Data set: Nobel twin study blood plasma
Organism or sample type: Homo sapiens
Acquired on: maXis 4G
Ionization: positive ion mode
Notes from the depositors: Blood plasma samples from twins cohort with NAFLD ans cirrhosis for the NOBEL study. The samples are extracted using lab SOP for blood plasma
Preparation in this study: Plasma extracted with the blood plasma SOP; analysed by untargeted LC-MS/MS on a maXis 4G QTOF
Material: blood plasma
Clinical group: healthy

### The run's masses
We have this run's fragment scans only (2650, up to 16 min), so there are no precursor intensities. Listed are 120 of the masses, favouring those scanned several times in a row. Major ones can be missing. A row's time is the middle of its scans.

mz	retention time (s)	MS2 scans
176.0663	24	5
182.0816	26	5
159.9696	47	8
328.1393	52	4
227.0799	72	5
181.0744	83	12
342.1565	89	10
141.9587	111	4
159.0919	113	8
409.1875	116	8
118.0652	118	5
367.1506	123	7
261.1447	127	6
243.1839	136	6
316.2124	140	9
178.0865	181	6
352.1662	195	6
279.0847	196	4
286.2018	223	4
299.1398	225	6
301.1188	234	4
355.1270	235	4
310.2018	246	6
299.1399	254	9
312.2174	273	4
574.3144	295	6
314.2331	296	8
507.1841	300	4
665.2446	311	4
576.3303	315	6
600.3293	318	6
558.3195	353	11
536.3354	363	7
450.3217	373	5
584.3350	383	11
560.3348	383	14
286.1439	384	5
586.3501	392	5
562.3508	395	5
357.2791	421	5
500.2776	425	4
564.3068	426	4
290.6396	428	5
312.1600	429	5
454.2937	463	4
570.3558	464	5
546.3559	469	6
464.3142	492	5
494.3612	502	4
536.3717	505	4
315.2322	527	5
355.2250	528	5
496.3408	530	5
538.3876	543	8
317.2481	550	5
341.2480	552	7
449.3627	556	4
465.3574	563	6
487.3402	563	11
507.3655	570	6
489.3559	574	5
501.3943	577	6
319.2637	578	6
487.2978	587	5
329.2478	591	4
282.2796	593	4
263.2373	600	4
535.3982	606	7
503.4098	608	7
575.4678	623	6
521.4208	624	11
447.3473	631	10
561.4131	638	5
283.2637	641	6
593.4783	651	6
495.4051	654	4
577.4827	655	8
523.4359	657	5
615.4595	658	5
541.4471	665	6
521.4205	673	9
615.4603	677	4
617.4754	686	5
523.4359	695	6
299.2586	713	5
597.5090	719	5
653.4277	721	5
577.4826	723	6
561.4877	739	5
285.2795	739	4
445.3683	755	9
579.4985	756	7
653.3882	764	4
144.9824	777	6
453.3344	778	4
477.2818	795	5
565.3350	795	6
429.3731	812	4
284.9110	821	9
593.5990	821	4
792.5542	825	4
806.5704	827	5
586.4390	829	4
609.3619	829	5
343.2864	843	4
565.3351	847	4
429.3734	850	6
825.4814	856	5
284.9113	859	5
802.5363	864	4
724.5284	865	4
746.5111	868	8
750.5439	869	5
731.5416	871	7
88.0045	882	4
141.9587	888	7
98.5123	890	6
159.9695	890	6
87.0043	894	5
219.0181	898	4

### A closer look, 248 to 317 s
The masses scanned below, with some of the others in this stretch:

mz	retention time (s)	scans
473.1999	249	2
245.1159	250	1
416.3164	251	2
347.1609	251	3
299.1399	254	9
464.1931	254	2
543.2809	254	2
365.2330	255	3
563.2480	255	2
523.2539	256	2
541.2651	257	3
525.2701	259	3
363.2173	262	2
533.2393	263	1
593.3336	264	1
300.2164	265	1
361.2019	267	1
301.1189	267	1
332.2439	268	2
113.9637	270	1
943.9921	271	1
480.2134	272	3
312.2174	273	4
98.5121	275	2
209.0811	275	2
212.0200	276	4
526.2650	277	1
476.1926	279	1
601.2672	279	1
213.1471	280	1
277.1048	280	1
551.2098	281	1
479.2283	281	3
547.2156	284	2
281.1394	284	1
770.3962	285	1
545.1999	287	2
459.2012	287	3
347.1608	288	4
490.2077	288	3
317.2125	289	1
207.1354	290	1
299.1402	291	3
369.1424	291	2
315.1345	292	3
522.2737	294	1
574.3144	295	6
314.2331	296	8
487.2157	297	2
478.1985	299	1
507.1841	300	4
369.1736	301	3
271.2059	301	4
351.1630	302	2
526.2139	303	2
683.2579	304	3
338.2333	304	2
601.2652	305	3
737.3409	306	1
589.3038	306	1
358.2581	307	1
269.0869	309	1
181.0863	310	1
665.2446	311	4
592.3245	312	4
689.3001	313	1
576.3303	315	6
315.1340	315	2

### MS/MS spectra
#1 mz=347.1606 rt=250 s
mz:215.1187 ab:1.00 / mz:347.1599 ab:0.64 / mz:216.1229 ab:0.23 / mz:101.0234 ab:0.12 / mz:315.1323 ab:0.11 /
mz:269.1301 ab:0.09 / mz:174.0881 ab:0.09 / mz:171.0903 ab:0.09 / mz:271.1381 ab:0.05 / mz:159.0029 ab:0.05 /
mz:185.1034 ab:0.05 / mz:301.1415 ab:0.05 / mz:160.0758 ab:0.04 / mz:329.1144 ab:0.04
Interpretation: Best ion formula, uncertain: C18H23N2O5+. Confidence 0.59.
Peak formulas, by exact mass:
  347.1599 C18H23N2O5+ (precursor)
  215.1187 C13H15N2O+ (loss of C5H8O4)
  160.0758 C10H10NO+ (loss of C8H13NO4)
  159.0029 C4H3N2O5+ (loss of C14H20)
  101.0234 C4H5O3+

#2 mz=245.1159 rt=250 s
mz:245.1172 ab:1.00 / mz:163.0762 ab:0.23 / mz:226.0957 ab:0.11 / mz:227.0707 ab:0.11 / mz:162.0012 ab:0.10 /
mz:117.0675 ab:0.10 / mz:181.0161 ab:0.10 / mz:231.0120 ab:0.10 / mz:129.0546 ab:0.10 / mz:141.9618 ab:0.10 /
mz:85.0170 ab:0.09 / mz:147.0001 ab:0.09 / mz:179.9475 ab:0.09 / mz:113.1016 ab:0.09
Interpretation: By mass alone: 129.0546 C6H9O3+.

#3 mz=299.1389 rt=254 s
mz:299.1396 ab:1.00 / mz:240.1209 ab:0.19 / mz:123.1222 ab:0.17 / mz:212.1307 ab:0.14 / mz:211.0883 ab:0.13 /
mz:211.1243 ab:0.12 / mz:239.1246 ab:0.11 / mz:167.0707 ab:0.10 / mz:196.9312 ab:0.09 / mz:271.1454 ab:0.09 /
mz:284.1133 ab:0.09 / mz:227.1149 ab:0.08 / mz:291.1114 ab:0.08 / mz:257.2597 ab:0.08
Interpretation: Composition C17H19N2O3+; not identified further. A better scan would help confirm this.

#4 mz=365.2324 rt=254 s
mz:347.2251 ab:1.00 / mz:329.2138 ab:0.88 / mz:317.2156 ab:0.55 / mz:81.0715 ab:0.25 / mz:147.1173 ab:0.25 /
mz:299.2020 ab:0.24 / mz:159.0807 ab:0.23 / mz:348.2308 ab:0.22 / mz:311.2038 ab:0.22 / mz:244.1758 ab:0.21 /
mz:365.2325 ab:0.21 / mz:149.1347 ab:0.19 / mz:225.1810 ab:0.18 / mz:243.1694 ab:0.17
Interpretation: Composition C21H33O5+; not identified further.

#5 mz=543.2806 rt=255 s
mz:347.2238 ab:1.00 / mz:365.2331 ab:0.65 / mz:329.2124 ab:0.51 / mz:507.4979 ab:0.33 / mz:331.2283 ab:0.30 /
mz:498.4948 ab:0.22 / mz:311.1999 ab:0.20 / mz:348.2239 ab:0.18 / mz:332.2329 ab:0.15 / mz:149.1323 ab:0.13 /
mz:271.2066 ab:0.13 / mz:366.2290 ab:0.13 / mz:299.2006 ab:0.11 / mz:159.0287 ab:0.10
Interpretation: Composition C27H43O11+; not identified further.

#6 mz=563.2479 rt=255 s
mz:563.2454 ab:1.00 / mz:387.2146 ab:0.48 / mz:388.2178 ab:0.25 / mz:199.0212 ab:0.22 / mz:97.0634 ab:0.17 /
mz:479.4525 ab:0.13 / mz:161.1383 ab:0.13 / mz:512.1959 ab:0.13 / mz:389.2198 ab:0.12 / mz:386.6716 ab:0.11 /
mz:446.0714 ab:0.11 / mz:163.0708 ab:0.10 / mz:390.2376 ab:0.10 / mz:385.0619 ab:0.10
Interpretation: Best ion formula, uncertain: C27H40NaO11+. A better scan would help confirm this.

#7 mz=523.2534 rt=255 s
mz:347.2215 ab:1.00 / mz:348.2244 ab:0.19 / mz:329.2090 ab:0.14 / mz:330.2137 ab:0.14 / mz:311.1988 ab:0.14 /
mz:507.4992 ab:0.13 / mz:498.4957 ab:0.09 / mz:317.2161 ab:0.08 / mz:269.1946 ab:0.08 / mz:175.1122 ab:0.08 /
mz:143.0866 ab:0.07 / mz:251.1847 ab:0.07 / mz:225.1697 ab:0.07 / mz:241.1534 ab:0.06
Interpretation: Best ion formula, uncertain: C27H39O10+. A better scan would help confirm this. Confidence 0.88.
Peak formulas, by exact mass:
  347.2215 C21H31O4+ (loss of C6H8O6)
  251.1847 C12H27O5+
  175.1122 C12H15O+
  143.0866 C11H11+

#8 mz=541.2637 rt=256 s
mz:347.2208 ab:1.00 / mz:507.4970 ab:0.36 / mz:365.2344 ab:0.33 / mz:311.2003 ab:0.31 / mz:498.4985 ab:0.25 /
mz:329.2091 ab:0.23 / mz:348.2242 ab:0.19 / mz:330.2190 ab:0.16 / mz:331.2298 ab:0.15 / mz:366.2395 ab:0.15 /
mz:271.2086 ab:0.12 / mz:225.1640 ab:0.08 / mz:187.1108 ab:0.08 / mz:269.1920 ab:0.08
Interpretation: Likely formula C27H40O11 ([M+H]+, ion C27H41O11+). A better scan would help confirm this. Confidence 0.72.
Structure candidates for C27H40O11 [M+H]+, most likely first:
  28% CC12CCC(OC3OC(C(=O)O)C(O)C(O)C3O)CC1CCC1C2C(=O)CC2(C)C1CCC2(O)C(=O)CO
  3% CC12CCC(O)CC1CCC1C2C(=O)CC2(C)C1CCC2(O)C(=O)COC1OC(C(=O)O)C(O)C(O)C1O
  69% none of these
Peak formulas, by exact mass:
  347.2208 C21H31O4+ (loss of C6H10O7)
  330.2190 C21H30O3+•
  311.2003 C21H27O2+
  225.1640 C17H21+

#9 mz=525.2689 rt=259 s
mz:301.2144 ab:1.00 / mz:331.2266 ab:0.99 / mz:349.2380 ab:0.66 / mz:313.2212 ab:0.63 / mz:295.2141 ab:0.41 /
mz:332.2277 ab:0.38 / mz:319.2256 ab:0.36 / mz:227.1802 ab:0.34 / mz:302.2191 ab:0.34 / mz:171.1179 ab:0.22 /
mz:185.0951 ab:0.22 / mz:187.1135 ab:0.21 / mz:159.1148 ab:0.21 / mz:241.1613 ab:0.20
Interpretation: Best ion formula, uncertain: C27H41O10+. A better scan would help confirm this.

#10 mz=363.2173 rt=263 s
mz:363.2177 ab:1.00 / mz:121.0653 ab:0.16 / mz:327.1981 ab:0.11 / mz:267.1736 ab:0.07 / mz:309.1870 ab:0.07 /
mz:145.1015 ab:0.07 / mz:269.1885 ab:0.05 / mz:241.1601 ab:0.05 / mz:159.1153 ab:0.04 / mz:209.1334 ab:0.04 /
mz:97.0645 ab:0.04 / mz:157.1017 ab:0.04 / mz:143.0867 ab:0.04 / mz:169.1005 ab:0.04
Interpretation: Likely Hydrocortisone, CC12CCC(=O)C=C1CCC1C2C(O)CC2(C)C1CCC2(O)C(=O)CO (C21H30O5, [M+H]+).

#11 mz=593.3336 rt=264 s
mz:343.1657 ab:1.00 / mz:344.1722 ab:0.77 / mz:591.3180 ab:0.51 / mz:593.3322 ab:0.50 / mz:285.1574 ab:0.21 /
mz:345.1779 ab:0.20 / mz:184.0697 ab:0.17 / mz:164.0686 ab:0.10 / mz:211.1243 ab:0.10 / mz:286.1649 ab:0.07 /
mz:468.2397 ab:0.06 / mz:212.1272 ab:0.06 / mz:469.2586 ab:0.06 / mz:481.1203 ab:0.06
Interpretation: Best ion formula, uncertain: C33H45N4O6+. Confidence 0.68. Likely class: Tetrapyrroles and derivatives.
Structure candidates for C33H44N4O6 [M+H]+, most likely first:
  43% Urobilinogen, CCC1=C(C)C(Cc2[nH]c(Cc3[nH]c(CC4NC(=O)C(C)=C4CC)c(C)c3CCC(=O)O)c(CCC(=O)O)c2C)NC1=O
  57% none of these
Peak formulas, by exact mass:
  593.3322 C33H45N4O6+ (precursor)
  469.2586 C28H37O6+ (loss of C5H8N4)
  468.2397 C27H34NO6+ (loss of C6H11N3)
  344.1722 C19H24N2O4+•
  343.1657 C19H23N2O4+
  286.1649 C14H24NO5+
  285.1574 C14H23NO5+•

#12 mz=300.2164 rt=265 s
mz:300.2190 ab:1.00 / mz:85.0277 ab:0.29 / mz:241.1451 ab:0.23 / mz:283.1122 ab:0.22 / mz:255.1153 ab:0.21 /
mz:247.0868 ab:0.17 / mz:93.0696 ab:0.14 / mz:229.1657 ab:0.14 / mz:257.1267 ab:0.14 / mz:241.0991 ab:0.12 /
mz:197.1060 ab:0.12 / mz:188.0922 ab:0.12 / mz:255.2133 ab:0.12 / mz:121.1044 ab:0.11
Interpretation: Best ion formula, uncertain: C16H30NO4+. A better scan would help confirm this.

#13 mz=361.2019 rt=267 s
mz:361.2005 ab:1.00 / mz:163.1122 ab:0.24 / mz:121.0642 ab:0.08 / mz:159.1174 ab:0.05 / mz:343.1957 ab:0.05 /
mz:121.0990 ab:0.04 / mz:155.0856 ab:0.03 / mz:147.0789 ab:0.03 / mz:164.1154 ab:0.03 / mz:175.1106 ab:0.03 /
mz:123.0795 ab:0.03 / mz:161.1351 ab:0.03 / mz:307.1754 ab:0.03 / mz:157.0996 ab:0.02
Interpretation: Tentatively Aldosterone, CC12CCC(=O)C=C1CCC1C2C(O)CC2(C=O)C(C(=O)CO)CCC12 (C21H28O5, [M+H]+). Confidence 0.58.
Structure candidates for C21H28O5 [M+H]+, most likely first:
  58% Aldosterone, CC12CCC(=O)C=C1CCC1C2C(O)CC2(C=O)C(C(=O)CO)CCC12
  11% CC12CCC(=O)CC1=CCC1C2C(O)CC2(C=O)C(C(=O)CO)CCC12
  5% CC12CCC(=O)C=C1CCC1C2C2CC34C(O2)OC(O)(CO)C3CCC14
  26% none of these
Peak formulas, by exact mass:
  361.2005 C21H29O5+ (precursor)
  163.1122 C11H15O+ (loss of C10H14O4)
  159.1174 C12H15+
  155.0856 C12H11+
  121.0642 C8H9O+

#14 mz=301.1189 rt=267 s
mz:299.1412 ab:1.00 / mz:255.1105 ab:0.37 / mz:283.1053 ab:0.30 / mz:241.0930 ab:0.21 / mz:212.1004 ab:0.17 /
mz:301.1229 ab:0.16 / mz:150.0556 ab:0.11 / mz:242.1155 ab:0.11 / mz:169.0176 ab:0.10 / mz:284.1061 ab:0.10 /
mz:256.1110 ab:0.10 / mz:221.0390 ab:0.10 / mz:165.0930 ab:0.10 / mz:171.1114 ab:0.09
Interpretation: Best ion formula, uncertain: C16H17N2O4+.

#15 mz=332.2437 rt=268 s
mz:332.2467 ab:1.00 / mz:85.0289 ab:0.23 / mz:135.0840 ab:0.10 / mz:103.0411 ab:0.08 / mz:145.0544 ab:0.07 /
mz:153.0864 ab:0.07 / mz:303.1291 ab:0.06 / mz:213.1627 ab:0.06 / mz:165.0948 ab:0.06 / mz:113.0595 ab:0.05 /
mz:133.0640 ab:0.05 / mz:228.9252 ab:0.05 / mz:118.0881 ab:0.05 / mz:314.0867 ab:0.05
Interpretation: By mass alone: 113.0595 C6H9O2+, 85.0289 C4H5O2+.

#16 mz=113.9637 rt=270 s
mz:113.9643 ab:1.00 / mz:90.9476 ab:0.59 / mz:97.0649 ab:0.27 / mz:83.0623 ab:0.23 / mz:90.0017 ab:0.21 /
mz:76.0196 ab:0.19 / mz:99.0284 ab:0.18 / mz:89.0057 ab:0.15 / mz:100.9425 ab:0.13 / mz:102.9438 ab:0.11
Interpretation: Probably not a sample metabolite as such: iron adduct ion, FeC2H4NO+. A better scan would help confirm this. Confidence 0.94.

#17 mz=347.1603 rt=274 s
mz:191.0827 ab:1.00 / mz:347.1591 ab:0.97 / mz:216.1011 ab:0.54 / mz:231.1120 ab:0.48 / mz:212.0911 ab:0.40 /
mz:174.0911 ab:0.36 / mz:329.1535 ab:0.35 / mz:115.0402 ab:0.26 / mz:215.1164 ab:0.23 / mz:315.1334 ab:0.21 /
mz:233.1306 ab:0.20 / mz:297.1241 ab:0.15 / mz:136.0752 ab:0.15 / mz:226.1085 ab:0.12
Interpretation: Best ion formula, uncertain: C18H23N2O5+. Confidence 0.75.
Peak formulas, by exact mass:
  347.1591 C18H23N2O5+ (precursor)
  315.1334 C17H19N2O4+ (loss of CH4O)
  297.1241 C17H17N2O3+
  226.1085 C11H16NO4+ (loss of C7H7NO)
  212.0911 C10H14NO4+ (loss of C8H9NO)
  191.0827 C10H11N2O2+ (loss of C8H12O3)
  174.0911 C11H12NO+ (loss of C7H11NO4)
  136.0752 C8H10NO+

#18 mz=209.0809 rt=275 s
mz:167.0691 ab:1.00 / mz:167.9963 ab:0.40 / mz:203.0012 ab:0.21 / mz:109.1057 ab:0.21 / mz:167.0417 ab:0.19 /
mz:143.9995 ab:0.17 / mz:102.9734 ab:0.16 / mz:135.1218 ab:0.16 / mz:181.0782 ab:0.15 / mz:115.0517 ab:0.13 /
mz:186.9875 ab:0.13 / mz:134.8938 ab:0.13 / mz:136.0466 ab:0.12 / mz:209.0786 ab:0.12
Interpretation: Best ion formula, uncertain: C11H13O4+. A better scan would help confirm this. Much of the strong signal is not assigned to this ion.

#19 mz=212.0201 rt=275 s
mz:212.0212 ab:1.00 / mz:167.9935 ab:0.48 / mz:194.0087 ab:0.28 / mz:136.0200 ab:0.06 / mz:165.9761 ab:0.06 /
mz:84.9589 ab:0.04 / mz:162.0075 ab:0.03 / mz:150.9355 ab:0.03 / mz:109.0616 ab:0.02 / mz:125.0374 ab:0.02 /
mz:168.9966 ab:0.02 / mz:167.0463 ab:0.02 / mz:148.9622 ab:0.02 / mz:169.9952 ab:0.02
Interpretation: Tentatively 2-(1,3-benzothiazol-2-ylsulfanyl)ethanol, OCCSc1nc2ccccc2s1 (C9H9NOS2, [M+H]+). Confidence 0.68. Likely class: Benzothiazoles. A better scan would help confirm this.
Structure candidates for C9H9NOS2 [M+H]+, most likely first:
  68% 2-(1,3-benzothiazol-2-ylsulfanyl)ethanol, OCCSc1nc2ccccc2s1
  3% 1-(1,3-benzothiazol-2-ylsulfanyl)ethanol, CC(O)Sc1nc2ccccc2s1
  3% 2-(2,1-benzothiazol-3-ylsulfanyl)ethanol, OCCSc1snc2ccccc12
  26% none of these
Peak formulas, by exact mass:
  212.0212 C9H10NOS2+ (precursor)
  194.0087 C9H8NS2+ (loss of H2O)
  167.9935 C7H6NS2+ (loss of C2H4O)

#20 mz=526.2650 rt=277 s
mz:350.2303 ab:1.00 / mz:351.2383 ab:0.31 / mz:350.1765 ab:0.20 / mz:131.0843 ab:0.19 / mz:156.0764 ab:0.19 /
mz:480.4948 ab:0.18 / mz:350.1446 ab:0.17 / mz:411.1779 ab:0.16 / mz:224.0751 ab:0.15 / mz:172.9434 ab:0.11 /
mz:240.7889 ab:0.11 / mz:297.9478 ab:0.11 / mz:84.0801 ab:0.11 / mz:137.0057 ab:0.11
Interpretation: Best ion formula, uncertain: C26H40NO10+.

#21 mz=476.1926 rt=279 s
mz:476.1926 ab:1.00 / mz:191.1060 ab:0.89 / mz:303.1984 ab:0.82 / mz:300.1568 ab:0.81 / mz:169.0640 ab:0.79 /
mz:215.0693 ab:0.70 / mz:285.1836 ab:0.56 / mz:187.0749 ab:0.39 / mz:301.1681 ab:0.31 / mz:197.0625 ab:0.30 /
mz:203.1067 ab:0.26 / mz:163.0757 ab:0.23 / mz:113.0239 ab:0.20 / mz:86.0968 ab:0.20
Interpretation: Best ion formula, uncertain: C24H30NO9+. A better scan would help confirm this.

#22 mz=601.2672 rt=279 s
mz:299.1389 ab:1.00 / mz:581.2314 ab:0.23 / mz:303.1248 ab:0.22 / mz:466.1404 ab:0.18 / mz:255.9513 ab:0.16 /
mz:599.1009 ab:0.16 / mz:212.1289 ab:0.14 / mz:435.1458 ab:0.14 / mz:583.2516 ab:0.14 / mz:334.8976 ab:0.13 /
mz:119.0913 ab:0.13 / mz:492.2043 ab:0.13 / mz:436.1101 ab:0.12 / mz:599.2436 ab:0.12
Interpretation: Best ion formula, uncertain: C33H37N4O7+. Confidence 0.61. Likely class: Tetrapyrroles and derivatives.
Peak formulas, by exact mass:
  492.2043 C31H28N2O4+•
  466.1404 C29H22O6+•
  435.1458 C25H23O7+ (loss of C8H14N4)
  303.1248 C18H15N4O+
  299.1389 C17H19N2O3+
  212.1289 C11H18NO3+

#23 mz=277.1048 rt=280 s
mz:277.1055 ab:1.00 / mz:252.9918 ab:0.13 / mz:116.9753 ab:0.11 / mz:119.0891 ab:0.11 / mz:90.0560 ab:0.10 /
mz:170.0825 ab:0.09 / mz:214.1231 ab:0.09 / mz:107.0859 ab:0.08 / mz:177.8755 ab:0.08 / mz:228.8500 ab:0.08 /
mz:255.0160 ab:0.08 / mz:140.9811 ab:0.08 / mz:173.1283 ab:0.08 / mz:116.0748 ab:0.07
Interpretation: Best ion formula, uncertain: C13H18NaO5+. This ion alone may not settle the call.

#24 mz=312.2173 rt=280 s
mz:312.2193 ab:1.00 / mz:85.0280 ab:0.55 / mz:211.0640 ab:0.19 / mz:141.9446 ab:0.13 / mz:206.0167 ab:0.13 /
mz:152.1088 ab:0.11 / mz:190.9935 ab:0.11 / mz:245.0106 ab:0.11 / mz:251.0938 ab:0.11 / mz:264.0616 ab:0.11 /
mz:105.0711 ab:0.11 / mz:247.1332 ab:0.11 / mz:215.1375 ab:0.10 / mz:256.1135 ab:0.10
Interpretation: By mass alone: 85.0280 C4H5O2+.

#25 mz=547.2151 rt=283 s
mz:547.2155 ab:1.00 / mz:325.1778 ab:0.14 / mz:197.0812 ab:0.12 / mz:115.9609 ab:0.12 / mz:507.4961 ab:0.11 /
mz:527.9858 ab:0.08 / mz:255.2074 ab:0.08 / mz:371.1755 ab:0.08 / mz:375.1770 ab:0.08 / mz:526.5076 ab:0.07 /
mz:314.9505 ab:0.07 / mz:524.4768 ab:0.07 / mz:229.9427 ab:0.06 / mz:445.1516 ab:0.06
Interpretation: Best ion formula, uncertain: C26H36NaO11+.

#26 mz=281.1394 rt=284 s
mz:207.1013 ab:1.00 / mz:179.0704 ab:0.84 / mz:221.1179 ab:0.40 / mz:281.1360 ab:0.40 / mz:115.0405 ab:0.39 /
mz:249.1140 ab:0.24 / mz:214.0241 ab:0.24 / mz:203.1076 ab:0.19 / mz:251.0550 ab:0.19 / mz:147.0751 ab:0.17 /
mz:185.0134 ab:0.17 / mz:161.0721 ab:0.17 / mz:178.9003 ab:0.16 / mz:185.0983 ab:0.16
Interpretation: Best ion formula, uncertain: C15H21O5+.

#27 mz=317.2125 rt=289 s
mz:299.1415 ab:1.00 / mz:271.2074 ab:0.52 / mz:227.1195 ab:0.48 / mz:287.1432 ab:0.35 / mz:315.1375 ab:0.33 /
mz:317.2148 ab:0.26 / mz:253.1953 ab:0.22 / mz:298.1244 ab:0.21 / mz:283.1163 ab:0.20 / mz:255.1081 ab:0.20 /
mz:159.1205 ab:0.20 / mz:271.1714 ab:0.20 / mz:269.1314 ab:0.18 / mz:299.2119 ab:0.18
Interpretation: Composition C20H29O3+; not identified further. A better scan would help confirm this. Much of the strong signal is not assigned to this ion.

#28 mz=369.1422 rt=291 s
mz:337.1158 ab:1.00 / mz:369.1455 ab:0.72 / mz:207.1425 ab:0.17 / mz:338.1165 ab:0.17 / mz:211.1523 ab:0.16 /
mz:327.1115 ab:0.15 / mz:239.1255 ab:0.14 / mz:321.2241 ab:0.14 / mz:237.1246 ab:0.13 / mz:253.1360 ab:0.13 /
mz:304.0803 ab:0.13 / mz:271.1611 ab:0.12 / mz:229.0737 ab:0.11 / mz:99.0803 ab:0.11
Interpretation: Mass differences fit CH4O to 337.1158. By mass alone: 99.0803 C6H11O+.

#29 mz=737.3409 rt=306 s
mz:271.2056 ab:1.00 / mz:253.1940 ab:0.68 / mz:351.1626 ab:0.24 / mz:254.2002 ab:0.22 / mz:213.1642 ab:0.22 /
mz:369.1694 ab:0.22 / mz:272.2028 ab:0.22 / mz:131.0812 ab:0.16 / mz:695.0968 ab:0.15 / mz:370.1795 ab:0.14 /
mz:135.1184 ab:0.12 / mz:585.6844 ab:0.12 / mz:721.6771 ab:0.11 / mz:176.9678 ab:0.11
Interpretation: Best ion formula, uncertain: C38H57O10S2+. This ion alone may not settle the call. Confidence 0.70.
Peak formulas, by exact mass:
  370.1795 C23H30S2+•
  369.1694 C22H25O5+
  351.1626 C19H27O4S+
  271.2056 C19H27O+
  213.1642 C16H21+
  176.9678 C5H5O3S2+

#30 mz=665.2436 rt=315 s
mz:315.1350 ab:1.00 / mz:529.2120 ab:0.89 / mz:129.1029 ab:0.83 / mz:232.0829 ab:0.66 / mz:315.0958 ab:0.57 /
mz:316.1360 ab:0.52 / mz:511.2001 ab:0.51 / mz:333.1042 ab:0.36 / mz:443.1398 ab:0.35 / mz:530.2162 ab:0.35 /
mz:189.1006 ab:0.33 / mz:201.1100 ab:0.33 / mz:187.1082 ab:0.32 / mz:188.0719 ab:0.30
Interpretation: By mass alone: 129.1029 C6H13N2O+.

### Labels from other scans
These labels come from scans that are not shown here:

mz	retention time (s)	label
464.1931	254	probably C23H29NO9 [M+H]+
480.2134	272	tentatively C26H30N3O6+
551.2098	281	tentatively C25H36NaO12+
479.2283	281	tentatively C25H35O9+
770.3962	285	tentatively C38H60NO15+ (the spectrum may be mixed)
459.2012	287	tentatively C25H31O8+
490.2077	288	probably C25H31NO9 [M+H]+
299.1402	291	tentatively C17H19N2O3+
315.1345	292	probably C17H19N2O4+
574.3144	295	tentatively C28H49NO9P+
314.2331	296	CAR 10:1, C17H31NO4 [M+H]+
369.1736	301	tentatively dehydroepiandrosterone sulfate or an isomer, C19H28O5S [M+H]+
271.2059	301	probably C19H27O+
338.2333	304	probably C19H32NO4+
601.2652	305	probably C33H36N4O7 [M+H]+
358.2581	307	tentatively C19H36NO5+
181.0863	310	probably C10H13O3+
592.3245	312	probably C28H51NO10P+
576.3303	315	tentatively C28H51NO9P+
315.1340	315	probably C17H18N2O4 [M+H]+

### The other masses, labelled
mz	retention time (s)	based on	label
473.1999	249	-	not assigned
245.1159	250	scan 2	not assigned
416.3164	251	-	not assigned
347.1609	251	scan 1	tentatively C18H23N2O5+
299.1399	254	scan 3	probably C17H19N2O3+
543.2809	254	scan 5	probably C27H43O11+
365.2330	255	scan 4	probably C21H33O5+
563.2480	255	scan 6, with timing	probably [M+Na]+ of the molecule that gives 541.2651 (C27H40O11)
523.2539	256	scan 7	tentatively C27H39O10+
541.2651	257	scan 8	probably C27H40O11 [M+H]+
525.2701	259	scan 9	tentatively C27H41O10+
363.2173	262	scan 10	likely Hydrocortisone, C21H30O5 [M+H]+
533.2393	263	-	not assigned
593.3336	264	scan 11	tentatively C33H45N4O6+
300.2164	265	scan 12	tentatively C16H30NO4+
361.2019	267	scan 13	tentatively Aldosterone, C21H28O5 [M+H]+
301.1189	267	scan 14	tentatively C16H17N2O4+
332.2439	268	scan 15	not assigned
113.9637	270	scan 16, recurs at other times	probably an iron adduct ion (perhaps background, or a peak's tail)
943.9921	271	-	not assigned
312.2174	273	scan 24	not assigned
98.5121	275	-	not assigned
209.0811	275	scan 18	tentatively C11H13O4+ (the spectrum may be mixed)
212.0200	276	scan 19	tentatively 2-(1,3-benzothiazol-2-ylsulfanyl)ethanol, C9H9NOS2 [M+H]+, usually a lab contaminant
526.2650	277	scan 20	tentatively C26H40NO10+
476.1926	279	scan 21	tentatively C24H30NO9+
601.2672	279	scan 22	tentatively C33H37N4O7+
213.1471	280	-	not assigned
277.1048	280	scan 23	tentatively C13H18NaO5+
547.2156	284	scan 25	tentatively C26H36NaO11+
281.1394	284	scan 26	tentatively C15H21O5+
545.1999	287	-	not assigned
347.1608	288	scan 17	tentatively C18H23N2O5+
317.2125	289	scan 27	probably C20H29O3+ (the spectrum may be mixed)
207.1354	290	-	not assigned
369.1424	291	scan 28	not assigned
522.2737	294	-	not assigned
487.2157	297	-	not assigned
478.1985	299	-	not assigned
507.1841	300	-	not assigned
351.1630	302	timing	probably [M+H-H2O]+ of the molecule that gives 369.1736 (tentatively dehydroepiandrosterone sulfate or an isomer)
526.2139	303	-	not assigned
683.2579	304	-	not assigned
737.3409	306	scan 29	tentatively C38H57O10S2+
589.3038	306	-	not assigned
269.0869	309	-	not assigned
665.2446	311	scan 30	not assigned
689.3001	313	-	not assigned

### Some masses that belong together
- At 257 s, 2 masses probably come from one molecule, C27H40O11: 541.2651 [M+H]+ and 563.2480 [M+Na]+.
- At 301 s, 2 masses probably come from one molecule, tentatively dehydroepiandrosterone sulfate or an isomer (C19H28O5S): 369.1736 [M+H]+ and 351.1630 [M+H-H2O]+.